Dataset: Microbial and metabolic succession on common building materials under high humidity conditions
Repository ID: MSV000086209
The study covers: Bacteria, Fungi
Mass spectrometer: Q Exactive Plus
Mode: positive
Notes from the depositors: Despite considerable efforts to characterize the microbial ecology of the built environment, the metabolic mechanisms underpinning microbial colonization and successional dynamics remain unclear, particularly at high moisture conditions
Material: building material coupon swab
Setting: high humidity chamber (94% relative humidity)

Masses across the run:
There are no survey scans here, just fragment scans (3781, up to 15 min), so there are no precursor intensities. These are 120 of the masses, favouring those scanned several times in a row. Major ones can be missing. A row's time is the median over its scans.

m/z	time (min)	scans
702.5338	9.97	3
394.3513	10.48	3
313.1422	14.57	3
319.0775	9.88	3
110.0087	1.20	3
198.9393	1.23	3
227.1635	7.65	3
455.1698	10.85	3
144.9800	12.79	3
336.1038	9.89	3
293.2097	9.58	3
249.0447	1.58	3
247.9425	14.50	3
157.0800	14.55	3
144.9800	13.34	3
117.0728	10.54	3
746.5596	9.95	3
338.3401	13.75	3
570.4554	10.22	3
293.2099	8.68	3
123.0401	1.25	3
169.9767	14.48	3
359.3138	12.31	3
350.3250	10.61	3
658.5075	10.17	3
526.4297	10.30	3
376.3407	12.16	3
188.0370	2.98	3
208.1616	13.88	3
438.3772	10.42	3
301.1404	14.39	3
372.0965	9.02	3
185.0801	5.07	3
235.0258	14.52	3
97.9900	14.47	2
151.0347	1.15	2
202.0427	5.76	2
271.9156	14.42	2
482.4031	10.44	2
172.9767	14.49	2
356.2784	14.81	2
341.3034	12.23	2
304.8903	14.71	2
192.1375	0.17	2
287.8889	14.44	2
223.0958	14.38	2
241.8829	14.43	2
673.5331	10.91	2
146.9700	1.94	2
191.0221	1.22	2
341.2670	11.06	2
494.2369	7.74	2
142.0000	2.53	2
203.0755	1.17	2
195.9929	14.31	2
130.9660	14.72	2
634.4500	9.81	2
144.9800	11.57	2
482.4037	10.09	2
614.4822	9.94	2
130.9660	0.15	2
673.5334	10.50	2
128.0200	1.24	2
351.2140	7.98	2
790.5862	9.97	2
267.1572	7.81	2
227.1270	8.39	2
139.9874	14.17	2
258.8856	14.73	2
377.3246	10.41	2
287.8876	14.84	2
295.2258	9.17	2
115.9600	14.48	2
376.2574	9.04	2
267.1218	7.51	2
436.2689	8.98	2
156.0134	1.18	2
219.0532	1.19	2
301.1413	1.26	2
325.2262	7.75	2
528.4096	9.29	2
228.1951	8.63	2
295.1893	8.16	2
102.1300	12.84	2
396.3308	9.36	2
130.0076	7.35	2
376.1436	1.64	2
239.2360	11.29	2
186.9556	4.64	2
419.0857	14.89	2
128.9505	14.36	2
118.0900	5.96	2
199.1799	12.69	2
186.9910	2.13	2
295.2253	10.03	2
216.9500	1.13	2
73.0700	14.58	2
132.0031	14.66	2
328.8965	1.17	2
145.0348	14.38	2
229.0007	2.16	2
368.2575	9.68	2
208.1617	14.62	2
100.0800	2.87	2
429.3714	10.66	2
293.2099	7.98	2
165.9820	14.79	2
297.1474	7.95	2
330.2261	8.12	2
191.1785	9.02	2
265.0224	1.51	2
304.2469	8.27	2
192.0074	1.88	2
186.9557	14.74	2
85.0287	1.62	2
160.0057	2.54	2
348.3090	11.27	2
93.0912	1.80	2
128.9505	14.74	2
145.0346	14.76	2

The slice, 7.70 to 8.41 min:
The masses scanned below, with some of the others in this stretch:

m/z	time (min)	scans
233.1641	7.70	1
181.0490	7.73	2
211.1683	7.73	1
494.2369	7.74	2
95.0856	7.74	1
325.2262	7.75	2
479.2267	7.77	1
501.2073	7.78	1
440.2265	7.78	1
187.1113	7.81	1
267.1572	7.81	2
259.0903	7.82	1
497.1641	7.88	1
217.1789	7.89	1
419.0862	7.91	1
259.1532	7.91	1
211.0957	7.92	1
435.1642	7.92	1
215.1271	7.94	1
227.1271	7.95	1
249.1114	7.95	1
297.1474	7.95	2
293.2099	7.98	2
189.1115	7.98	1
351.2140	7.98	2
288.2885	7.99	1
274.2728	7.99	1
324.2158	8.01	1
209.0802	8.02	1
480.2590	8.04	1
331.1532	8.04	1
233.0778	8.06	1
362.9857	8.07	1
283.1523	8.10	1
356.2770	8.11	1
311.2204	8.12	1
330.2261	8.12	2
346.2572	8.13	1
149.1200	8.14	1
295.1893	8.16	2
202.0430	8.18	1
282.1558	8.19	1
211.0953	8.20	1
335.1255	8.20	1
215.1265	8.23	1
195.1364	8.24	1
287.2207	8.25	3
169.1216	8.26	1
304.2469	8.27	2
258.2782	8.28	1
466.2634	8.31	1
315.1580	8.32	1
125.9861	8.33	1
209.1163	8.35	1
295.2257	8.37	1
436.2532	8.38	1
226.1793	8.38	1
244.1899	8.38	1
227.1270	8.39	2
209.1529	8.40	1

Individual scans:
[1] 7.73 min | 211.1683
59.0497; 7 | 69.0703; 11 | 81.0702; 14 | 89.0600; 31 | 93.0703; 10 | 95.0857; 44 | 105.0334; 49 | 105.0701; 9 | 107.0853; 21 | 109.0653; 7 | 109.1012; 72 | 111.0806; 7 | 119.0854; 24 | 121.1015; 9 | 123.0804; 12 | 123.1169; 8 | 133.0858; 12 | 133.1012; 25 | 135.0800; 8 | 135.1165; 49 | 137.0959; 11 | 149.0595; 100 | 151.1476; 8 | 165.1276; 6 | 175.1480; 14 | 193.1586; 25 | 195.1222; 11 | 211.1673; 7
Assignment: C13H23O2+; most likely C13H22O2 as [M+H]+. No structure assigned.
Peak formulas, by exact mass: m/z 211.1673 precursor; m/z 193.1586 C13H21O+ (H2O lost); m/z 175.1480 C13H19+ (2 H2O lost); m/z 165.1276 C11H17O+ (C2H6O lost); m/z 151.1476 C11H19+ (C2H4O2 lost); m/z 137.0959 C9H13O+ (C4H10O lost); m/z 135.1165 C10H15+ (C3H8O2 lost); m/z 133.1012 C10H13+; m/z 123.1169 C9H15+ (C4H8O2 lost); m/z 123.0804 C8H11O+ (C5H12O lost); m/z 121.1015 C9H13+ (C4H10O2 lost); m/z 111.0806 C7H11O+; m/z 109.1012 C8H13+; m/z 109.0653 C7H9O+; m/z 107.0853 C8H11+; m/z 105.0701 C8H9+; m/z 95.0857 C7H11+; m/z 93.0703 C7H9+; m/z 81.0702 C6H9+; m/z 69.0703 C5H9+; m/z 59.0497 C3H7O+

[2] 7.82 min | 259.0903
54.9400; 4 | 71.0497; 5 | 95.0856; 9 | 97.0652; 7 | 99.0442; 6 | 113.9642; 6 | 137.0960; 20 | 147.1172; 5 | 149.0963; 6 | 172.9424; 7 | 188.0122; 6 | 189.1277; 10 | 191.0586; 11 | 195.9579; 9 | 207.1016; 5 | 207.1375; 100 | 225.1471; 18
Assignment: By mass alone: 147.1172 C11H15+, 95.0856 C7H11+, 71.0497 C4H7O+.

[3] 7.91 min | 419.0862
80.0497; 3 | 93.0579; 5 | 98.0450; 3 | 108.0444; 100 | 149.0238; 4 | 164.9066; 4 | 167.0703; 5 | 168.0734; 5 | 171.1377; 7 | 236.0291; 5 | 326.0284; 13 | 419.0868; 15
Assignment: Candidate ion formulas, none certain: C17H20N2NaO7S+ 0.16.

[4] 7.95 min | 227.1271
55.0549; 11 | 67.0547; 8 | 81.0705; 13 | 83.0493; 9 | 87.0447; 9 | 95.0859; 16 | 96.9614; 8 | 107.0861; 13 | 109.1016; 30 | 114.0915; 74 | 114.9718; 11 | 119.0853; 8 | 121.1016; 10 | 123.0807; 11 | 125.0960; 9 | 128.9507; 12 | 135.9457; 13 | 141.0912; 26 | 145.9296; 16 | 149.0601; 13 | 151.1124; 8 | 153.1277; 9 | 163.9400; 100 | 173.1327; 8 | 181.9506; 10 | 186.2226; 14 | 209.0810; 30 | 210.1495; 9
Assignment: C12H19O4+; most likely C12H18O4 as [M+H]+. No structure assigned. Much of the strong signal is not assigned to this ion.

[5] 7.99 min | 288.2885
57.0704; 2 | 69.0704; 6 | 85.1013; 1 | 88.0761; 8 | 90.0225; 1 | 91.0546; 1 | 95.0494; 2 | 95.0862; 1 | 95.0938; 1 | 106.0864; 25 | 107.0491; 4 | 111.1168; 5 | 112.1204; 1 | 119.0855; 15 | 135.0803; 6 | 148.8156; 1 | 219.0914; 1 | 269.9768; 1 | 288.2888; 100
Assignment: Ion formula C17H38NO2+; adduct and structure open.
Peak formulas, by exact mass: m/z 288.2888 precursor; m/z 111.1168 C8H15+; m/z 106.0864 C4H12NO2+; m/z 88.0761 C4H10NO+; m/z 69.0704 C5H9+; m/z 57.0704 C4H9+

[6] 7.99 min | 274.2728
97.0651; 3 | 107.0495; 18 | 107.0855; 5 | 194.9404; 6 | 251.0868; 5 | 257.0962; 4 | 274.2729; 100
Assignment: Best ion formula, uncertain: C16H36NO2+.

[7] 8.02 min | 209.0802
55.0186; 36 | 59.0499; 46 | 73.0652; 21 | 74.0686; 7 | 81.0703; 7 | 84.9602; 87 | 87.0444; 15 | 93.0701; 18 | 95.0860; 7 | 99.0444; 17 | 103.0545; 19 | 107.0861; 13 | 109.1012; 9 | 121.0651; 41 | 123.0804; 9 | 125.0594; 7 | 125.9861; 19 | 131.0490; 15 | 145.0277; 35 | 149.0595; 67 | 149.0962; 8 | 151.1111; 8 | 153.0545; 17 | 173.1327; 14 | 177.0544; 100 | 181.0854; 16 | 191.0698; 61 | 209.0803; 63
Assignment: Ion formula C11H13O4+; adduct and structure open.
Possible structures for C11H12O4 [M+H]+ (probability): Sinapaldehyde, COc1cc(C=CC=O)cc(OC)c1O (0.19); Methyl ferulate, COC(=O)C=Cc1ccc(O)c(OC)c1 (0.06); something else (0.75)
Peak formulas, by exact mass: m/z 209.0803 precursor; m/z 191.0698 C11H11O3+ (H2O lost); m/z 181.0854 C10H13O3+ (CO lost); m/z 177.0544 C10H9O3+ (CH4O lost); m/z 153.0545 C8H9O3+ (C3H4O lost); m/z 149.0595 C9H9O2+ (C2H4O2 lost); m/z 145.0277 C9H5O2+; m/z 131.0490 C9H7O+ (C2H6O3 lost); m/z 125.0594 C7H9O2+ (C4H4O2 lost); m/z 123.0804 C8H11O+ (C3H2O3 lost); m/z 121.0651 C8H9O+ (C3H4O3 lost); m/z 109.1012 C8H13+ (C3O4 lost); m/z 107.0861 C8H11+; m/z 103.0545 C8H7+; m/z 99.0444 C5H7O2+; m/z 95.0860 C7H11+; m/z 93.0701 C7H9+; m/z 87.0444 C4H7O2+; m/z 81.0703 C6H9+; m/z 73.0652 C4H9O+; m/z 59.0499 C3H7O+; m/z 55.0186 C3H3O+

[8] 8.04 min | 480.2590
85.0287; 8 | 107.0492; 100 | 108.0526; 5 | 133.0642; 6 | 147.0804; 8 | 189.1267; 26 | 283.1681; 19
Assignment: Neutral formula C25H34O8 ([M+NH4]+); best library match 2-[1,7-bis(4-hydroxyphenyl)heptan-3-yloxy]-6-(hydroxymethyl)oxane-3,4,5-triol, SMILES OCC1OC(OC(CCCCc2ccc(O)cc2)CCc2ccc(O)cc2)C(O)C(O)C1O. Isomers are not excluded.
Peak formulas, by exact mass: m/z 283.1681 C19H23O2+; m/z 189.1267 C13H17O+; m/z 147.0804 C10H11O+; m/z 133.0642 C9H9O+; m/z 107.0492 C7H7O+; m/z 85.0287 C4H5O2+

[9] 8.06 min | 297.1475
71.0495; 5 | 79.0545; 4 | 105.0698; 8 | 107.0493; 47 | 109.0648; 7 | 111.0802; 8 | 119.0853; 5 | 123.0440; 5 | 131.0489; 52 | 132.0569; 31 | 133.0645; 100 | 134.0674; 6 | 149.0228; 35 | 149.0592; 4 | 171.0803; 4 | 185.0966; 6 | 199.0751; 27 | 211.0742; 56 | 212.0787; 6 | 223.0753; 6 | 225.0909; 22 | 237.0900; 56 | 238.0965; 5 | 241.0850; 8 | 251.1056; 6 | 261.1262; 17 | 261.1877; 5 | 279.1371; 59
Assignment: Ion formula C19H21O3+; adduct and structure open.
Peak formulas, by exact mass: m/z 279.1371 C19H19O2+ (H2O lost); m/z 261.1262 C19H17O+ (2 H2O lost); m/z 251.1056 C17H15O2+ (C2H6O lost); m/z 241.0850 C15H13O3+ (C4H8 lost); m/z 237.0900 C16H13O2+ (C3H8O lost); m/z 225.0909 C15H13O2+ (C4H8O lost); m/z 223.0753 C15H11O2+ (C4H10O lost); m/z 211.0742 C14H11O2+ (C5H10O lost); m/z 199.0751 C13H11O2+ (C6H10O lost); m/z 185.0966 C13H13O+; m/z 171.0803 C12H11O+; m/z 149.0592 C9H9O2+; m/z 149.0228 C8H5O3+; m/z 133.0645 C9H9O+; m/z 132.0569 C9H8O+•; m/z 131.0489 C9H7O+; m/z 123.0440 C7H7O2+; m/z 119.0853 C9H11+; m/z 111.0802 C7H11O+; m/z 109.0648 C7H9O+; m/z 107.0493 C7H7O+; m/z 105.0698 C8H9+; m/z 79.0545 C6H7+; m/z 71.0495 C4H7O+

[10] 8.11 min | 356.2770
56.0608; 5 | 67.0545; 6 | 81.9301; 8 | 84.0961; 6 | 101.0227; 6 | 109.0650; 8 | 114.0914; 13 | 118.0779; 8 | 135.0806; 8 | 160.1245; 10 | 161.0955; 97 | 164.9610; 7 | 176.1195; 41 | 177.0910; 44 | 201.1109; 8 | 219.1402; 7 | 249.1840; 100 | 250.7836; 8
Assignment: C20H38NO4+; most likely C20H34O4 as [M+NH4]+. No structure assigned.
Possible structures for C20H34O4 [M+NH4]+ (probability): 1,4-bis(2-tert-butylperoxypropan-2-yl)benzene, CC(C)(C)OOC(C)(C)c1ccc(C(C)(C)OOC(C)(C)C)cc1 (0.33); something else (0.67)
Peak formulas, by exact mass: m/z 201.1109 C10H17O4+; m/z 177.0910 C11H13O2+; m/z 176.1195 C12H16O+•; m/z 161.0955 C11H13O+; m/z 135.0806 C9H11O+; m/z 109.0650 C7H9O+; m/z 101.0227 C4H5O3+; m/z 67.0545 C5H7+

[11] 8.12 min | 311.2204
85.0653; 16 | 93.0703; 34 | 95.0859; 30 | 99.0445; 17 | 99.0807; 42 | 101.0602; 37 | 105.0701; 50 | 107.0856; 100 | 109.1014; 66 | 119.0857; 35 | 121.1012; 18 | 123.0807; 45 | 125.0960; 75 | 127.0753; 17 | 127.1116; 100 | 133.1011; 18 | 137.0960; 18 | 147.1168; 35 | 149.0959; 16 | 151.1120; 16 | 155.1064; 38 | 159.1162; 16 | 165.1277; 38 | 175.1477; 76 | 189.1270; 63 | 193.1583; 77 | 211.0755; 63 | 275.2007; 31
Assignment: Ion formula C18H31O4+; adduct and structure open.
Peak formulas, by exact mass: m/z 275.2007 C18H27O2+ (2 H2O lost); m/z 193.1583 C13H21O+; m/z 175.1477 C13H19+; m/z 165.1277 C11H17O+; m/z 159.1162 C12H15+; m/z 155.1064 C9H15O2+; m/z 151.1120 C10H15O+; m/z 149.0959 C10H13O+; m/z 147.1168 C11H15+; m/z 137.0960 C9H13O+; m/z 133.1011 C10H13+; m/z 127.1116 C8H15O+; m/z 127.0753 C7H11O2+; m/z 125.0960 C8H13O+; m/z 123.0807 C8H11O+; m/z 121.1012 C9H13+; m/z 119.0857 C9H11+; m/z 109.1014 C8H13+; m/z 107.0856 C8H11+; m/z 105.0701 C8H9+; m/z 101.0602 C5H9O2+; m/z 99.0807 C6H11O+; m/z 99.0445 C5H7O2+; m/z 95.0859 C7H11+; m/z 93.0703 C7H9+; m/z 85.0653 C5H9O+

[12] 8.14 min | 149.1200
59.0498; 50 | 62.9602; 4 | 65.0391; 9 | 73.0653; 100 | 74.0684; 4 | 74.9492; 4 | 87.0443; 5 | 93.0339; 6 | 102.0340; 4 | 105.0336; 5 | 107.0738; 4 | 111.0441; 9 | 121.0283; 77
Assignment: Not annotated.

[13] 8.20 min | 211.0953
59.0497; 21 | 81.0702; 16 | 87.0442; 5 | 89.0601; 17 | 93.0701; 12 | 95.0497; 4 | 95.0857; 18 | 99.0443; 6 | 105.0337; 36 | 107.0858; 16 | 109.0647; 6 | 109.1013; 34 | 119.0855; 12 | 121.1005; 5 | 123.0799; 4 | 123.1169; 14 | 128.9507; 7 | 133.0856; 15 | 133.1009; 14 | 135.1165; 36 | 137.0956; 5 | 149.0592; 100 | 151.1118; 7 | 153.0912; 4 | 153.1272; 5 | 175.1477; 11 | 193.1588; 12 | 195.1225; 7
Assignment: C11H15O4+; most likely C11H14O4 as [M+H]+. No structure assigned.
Possible structures for C11H14O4 [M+H]+ (probability): 2-(2-Hydroxyethoxy)ethyl benzoate, O=C(OCCOCCO)c1ccccc1 (0.44); something else (0.56)
Peak formulas, by exact mass: m/z 153.0912 C9H13O2+ (C2H2O2 lost); m/z 149.0592 C9H9O2+ (C2H6O2 lost); m/z 137.0956 C9H13O+ (C2H2O3 lost); m/z 133.1009 C10H13+ (CH2O4 lost); m/z 123.1169 C9H15+ (C2O4 lost); m/z 123.0799 C8H11O+ (C3H4O3 lost); m/z 121.1005 C9H13+ (C2H2O4 lost); m/z 119.0855 C9H11+ (C2H4O4 lost); m/z 109.1013 C8H13+; m/z 109.0647 C7H9O+; m/z 107.0858 C8H11+; m/z 105.0337 C7H5O+; m/z 99.0443 C5H7O2+; m/z 95.0857 C7H11+; m/z 95.0497 C6H7O+; m/z 93.0701 C7H9+; m/z 89.0601 C4H9O2+; m/z 87.0442 C4H7O2+; m/z 81.0702 C6H9+; m/z 59.0497 C3H7O+

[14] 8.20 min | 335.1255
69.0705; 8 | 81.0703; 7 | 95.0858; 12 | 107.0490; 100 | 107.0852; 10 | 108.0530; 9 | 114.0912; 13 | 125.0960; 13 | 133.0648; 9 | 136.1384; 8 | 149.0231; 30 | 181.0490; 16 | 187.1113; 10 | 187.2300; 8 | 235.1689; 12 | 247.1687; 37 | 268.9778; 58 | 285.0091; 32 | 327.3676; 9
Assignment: By mass alone: 107.0852 C8H11+, 95.0858 C7H11+, 81.0703 C6H9+, 69.0705 C5H9+.

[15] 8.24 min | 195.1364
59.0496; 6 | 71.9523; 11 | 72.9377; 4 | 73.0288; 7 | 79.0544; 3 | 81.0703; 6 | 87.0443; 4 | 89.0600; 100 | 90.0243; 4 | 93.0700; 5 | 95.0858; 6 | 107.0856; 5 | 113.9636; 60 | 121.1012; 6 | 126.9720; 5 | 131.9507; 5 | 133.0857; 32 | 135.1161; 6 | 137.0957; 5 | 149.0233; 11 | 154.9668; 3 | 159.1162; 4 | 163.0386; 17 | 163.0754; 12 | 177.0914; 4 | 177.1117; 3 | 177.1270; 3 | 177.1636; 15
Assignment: C12H19O2+; most likely C12H18O2 as [M+H]+. No structure assigned. Much of the strong signal is not assigned to this ion.

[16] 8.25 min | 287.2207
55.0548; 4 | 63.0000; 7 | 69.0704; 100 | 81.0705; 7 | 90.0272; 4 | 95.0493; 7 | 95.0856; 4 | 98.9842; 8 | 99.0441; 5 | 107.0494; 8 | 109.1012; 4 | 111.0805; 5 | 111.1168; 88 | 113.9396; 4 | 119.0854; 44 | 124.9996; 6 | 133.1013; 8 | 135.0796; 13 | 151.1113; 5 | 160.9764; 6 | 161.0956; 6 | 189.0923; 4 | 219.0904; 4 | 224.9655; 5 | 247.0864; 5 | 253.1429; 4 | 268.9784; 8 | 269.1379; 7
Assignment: 2,2,4-Trimethyl-1,3-pentadienol diisobutyrate, CC(C)C(=O)OCC(C)(C)C(OC(=O)C(C)C)C(C)C; C16H30O4, [M+H]+. No standard was run.
Possible structures for C16H30O4 [M+H]+ (probability): 2,2,4-Trimethyl-1,3-pentadienol diisobutyrate, CC(C)C(=O)OCC(C)(C)C(OC(=O)C(C)C)C(C)C (0.92); something else (0.08)
Peak formulas, by exact mass: m/z 151.1113 C10H15O+; m/z 135.0796 C9H11O+; m/z 133.1013 C10H13+; m/z 119.0854 C9H11+; m/z 111.1168 C8H15+; m/z 111.0805 C7H11O+; m/z 109.1012 C8H13+; m/z 107.0494 C7H7O+; m/z 99.0441 C5H7O2+; m/z 95.0856 C7H11+; m/z 95.0493 C6H7O+; m/z 81.0705 C6H9+; m/z 69.0704 C5H9+

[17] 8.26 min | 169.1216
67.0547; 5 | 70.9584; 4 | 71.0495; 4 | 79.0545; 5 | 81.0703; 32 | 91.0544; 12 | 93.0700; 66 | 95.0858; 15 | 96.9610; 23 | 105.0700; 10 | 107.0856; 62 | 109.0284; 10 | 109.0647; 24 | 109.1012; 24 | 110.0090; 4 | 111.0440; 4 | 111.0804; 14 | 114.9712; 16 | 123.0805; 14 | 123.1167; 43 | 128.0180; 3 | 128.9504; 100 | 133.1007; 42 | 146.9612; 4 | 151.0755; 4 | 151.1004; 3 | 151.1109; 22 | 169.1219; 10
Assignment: C10H17O2+; most likely C10H16O2 as [M+H]+. No structure assigned.
Peak formulas, by exact mass: m/z 169.1219 precursor; m/z 151.1109 C10H15O+ (H2O lost); m/z 133.1007 C10H13+ (2 H2O lost); m/z 123.1167 C9H15+ (CH2O2 lost); m/z 123.0805 C8H11O+ (C2H6O lost); m/z 111.0804 C7H11O+ (C3H6O lost); m/z 111.0440 C6H7O2+ (C4H10 lost); m/z 109.1012 C8H13+ (C2H4O2 lost); m/z 109.0647 C7H9O+ (C3H8O lost); m/z 107.0856 C8H11+ (C2H6O2 lost); m/z 105.0700 C8H9+; m/z 95.0858 C7H11+ (C3H6O2 lost); m/z 93.0700 C7H9+ (C3H8O2 lost); m/z 91.0544 C7H7+; m/z 81.0703 C6H9+ (C4H8O2 lost); m/z 79.0545 C6H7+ (C4H10O2 lost); m/z 67.0547 C5H7+

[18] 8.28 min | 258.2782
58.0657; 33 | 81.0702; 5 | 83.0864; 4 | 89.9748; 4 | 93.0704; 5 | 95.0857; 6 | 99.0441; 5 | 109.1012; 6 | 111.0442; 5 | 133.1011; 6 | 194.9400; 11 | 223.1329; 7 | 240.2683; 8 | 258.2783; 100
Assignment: Ion formula C16H36NO+; adduct and structure open.
Peak formulas, by exact mass: m/z 258.2783 precursor; m/z 240.2683 C16H34N+ (H2O lost); m/z 109.1012 C8H13+; m/z 95.0857 C7H11+; m/z 83.0864 C6H11+; m/z 81.0702 C6H9+; m/z 58.0657 C3H8N+

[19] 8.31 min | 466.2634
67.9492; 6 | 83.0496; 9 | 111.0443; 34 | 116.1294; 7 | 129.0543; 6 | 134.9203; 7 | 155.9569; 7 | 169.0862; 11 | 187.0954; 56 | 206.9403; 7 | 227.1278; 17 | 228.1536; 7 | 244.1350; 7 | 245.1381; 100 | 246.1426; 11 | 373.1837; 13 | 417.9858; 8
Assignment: C21H40NO10+; most likely C21H36O10 as [M+NH4]+. No structure assigned.
Possible structures for C21H36O10 [M+NH4]+ (probability): CC(O)COC(=O)CCCCC(=O)OCC(C)OC(=O)CCCCC(=O)OCC(C)O (in silico) (0.06); CC(COC(=O)CCCCC(=O)O)OCC(C)OCC(C)OC(=O)CCCCC(=O)O (0.04); something else (0.90)
Peak formulas, by exact mass: m/z 373.1837 C18H29O8+; m/z 245.1381 C12H21O5+; m/z 227.1278 C12H19O4+; m/z 187.0954 C9H15O4+; m/z 169.0862 C9H13O3+; m/z 129.0543 C6H9O3+; m/z 111.0443 C6H7O2+; m/z 83.0496 C5H7O+

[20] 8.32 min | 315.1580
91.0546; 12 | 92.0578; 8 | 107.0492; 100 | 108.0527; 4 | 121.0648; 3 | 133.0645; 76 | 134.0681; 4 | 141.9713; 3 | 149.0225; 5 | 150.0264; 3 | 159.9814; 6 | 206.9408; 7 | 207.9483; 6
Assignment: [M+H]+ of C19H22O4. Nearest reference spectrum Platyphyllonol, O=C(CCc1ccc(O)cc1)CC(O)CCc1ccc(O)cc1; the fit is partial, so an isomer is as likely. Belongs to Diarylheptanoids.
Peak formulas, by exact mass: m/z 133.0645 C9H9O+; m/z 121.0648 C8H9O+; m/z 107.0492 C7H7O+

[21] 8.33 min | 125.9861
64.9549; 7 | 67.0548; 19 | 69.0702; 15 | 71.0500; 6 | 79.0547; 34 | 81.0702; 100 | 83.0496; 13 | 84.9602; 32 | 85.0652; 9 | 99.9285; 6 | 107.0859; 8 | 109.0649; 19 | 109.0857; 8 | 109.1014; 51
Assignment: No annotation.

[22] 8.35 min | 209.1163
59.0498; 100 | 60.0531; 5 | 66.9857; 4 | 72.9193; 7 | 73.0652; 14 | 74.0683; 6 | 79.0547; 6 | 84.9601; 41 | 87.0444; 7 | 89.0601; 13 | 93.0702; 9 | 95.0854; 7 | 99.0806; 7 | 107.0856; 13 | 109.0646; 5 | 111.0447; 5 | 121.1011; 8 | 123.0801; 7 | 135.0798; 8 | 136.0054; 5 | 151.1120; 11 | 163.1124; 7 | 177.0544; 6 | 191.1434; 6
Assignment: C12H17O3+; most likely C12H16O3 as [M+H]+. No structure assigned.
Peak formulas, by exact mass: m/z 163.1124 C11H15O+ (CH2O2 lost); m/z 151.1120 C10H15O+ (C2H2O2 lost); m/z 135.0798 C9H11O+ (C3H6O2 lost); m/z 123.0801 C8H11O+ (C4H6O2 lost); m/z 121.1011 C9H13+ (C3H4O3 lost); m/z 111.0447 C6H7O2+ (C6H10O lost); m/z 109.0646 C7H9O+; m/z 107.0856 C8H11+; m/z 99.0806 C6H11O+; m/z 95.0854 C7H11+; m/z 93.0702 C7H9+; m/z 87.0444 C4H7O2+; m/z 79.0547 C6H7+; m/z 73.0652 C4H9O+; m/z 59.0498 C3H7O+

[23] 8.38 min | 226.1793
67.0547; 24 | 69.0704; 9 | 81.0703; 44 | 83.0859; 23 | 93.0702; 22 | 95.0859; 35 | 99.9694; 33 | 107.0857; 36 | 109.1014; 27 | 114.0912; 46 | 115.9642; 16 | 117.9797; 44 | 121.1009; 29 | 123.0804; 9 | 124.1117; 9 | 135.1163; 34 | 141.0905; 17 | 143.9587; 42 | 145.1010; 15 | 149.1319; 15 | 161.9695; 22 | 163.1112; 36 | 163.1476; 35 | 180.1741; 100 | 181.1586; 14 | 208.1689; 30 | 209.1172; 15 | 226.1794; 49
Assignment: Ion formula C13H24NO2+; adduct and structure open.
Peak formulas, by exact mass: m/z 226.1794 precursor; m/z 208.1689 C13H22NO+ (H2O lost); m/z 181.1586 C12H21O+ (CH3NO lost); m/z 180.1741 C12H22N+ (CH2O2 lost); m/z 163.1476 C12H19+ (CH5NO2 lost); m/z 163.1112 C11H15O+; m/z 149.1319 C11H17+ (C2H7NO2 lost); m/z 145.1010 C11H13+; m/z 141.0905 C8H13O2+ (C5H11N lost); m/z 135.1163 C10H15+ (C3H9NO2 lost); m/z 124.1117 C8H14N+; m/z 123.0804 C8H11O+; m/z 121.1009 C9H13+; m/z 114.0912 C6H12NO+; m/z 109.1014 C8H13+; m/z 107.0857 C8H11+; m/z 95.0859 C7H11+; m/z 93.0702 C7H9+; m/z 83.0859 C6H11+; m/z 81.0703 C6H9+; m/z 69.0704 C5H9+; m/z 67.0547 C5H7+

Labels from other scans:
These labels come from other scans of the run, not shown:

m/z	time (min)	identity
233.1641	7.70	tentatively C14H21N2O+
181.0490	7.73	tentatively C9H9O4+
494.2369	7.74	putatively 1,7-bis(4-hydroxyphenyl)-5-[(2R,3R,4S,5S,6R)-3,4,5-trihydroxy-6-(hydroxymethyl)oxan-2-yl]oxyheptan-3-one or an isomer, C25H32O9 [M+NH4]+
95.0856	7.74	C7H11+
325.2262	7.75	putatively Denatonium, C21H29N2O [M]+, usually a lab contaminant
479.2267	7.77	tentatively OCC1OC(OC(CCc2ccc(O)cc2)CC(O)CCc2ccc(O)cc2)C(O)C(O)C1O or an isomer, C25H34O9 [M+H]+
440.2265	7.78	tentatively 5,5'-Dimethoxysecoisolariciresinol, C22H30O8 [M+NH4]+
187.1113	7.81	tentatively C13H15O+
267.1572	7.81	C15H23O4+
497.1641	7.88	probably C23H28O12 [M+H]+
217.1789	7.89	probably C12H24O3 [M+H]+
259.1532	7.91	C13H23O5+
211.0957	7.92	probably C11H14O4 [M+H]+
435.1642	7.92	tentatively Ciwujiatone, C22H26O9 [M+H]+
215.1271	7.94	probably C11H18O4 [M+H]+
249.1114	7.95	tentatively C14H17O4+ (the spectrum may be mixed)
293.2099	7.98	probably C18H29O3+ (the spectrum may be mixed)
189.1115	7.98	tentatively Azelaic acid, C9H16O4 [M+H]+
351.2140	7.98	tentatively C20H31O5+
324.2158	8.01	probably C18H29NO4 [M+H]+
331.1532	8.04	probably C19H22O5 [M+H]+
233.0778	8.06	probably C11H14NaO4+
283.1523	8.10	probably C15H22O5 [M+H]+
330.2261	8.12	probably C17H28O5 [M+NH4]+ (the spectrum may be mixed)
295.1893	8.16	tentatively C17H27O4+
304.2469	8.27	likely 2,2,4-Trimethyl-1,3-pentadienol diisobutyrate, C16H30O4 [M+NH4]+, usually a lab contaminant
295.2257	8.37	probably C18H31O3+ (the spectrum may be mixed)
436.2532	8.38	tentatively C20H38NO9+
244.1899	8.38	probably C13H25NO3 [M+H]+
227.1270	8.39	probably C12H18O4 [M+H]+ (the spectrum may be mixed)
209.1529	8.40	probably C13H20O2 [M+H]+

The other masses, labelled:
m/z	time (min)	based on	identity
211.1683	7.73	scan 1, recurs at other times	probably C13H22O2 [M+H]+ (perhaps background, or a peak's tail)
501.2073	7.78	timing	probably [M+Na]+ of the molecule that gives 479.2267 (C25H34O9)
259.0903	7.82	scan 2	not assigned
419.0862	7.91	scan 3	not assigned
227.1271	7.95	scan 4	probably C12H18O4 [M+H]+ (the spectrum may be mixed)
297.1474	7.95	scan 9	C19H21O3+
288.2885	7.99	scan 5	C17H38NO2+
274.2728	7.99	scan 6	tentatively C16H36NO2+
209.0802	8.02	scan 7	C11H13O4+
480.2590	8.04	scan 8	putatively 2-[1,7-bis(4-hydroxyphenyl)heptan-3-yloxy]-6-(hydroxymethyl)oxane-3,4,5-triol or an isomer, C25H34O8 [M+NH4]+
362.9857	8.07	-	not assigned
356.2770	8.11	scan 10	probably C20H34O4 [M+NH4]+
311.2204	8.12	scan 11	C18H31O4+
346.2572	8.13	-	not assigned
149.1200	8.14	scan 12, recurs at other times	not assigned (perhaps background, or a peak's tail)
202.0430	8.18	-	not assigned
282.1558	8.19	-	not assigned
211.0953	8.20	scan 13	probably C11H14O4 [M+H]+
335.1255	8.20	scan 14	not assigned
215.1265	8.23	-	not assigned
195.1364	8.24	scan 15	probably C12H18O2 [M+H]+ (the spectrum may be mixed)
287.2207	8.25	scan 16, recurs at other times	2,2,4-Trimethyl-1,3-pentadienol diisobutyrate, C16H30O4 [M+H]+, usually a lab contaminant (perhaps background, or a peak's tail)
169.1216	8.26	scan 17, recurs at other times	probably C10H16O2 [M+H]+ (perhaps background, or a peak's tail)
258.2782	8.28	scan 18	C16H36NO+
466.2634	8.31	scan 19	probably C21H36O10 [M+NH4]+
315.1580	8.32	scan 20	tentatively Platyphyllonol or an isomer, C19H22O4 [M+H]+
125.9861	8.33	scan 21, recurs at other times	not assigned (perhaps background, or a peak's tail)
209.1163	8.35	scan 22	probably C12H16O3 [M+H]+
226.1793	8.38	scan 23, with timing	probably [M+NH4]+ of the molecule that gives 209.1529 (C13H20O2)

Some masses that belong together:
- At 7.77 min, 2 masses probably come from one molecule, tentatively OCC1OC(OC(CCc2ccc(O)cc2)CC(O)CCc2ccc(O)cc2)C(O)C(O)C1O or an isomer (C25H34O9): 479.2267 [M+H]+ and 501.2073 [M+Na]+.
- At 8.40 min, 2 masses probably come from one molecule, C13H20O2: 209.1529 [M+H]+ and 226.1793 [M+NH4]+.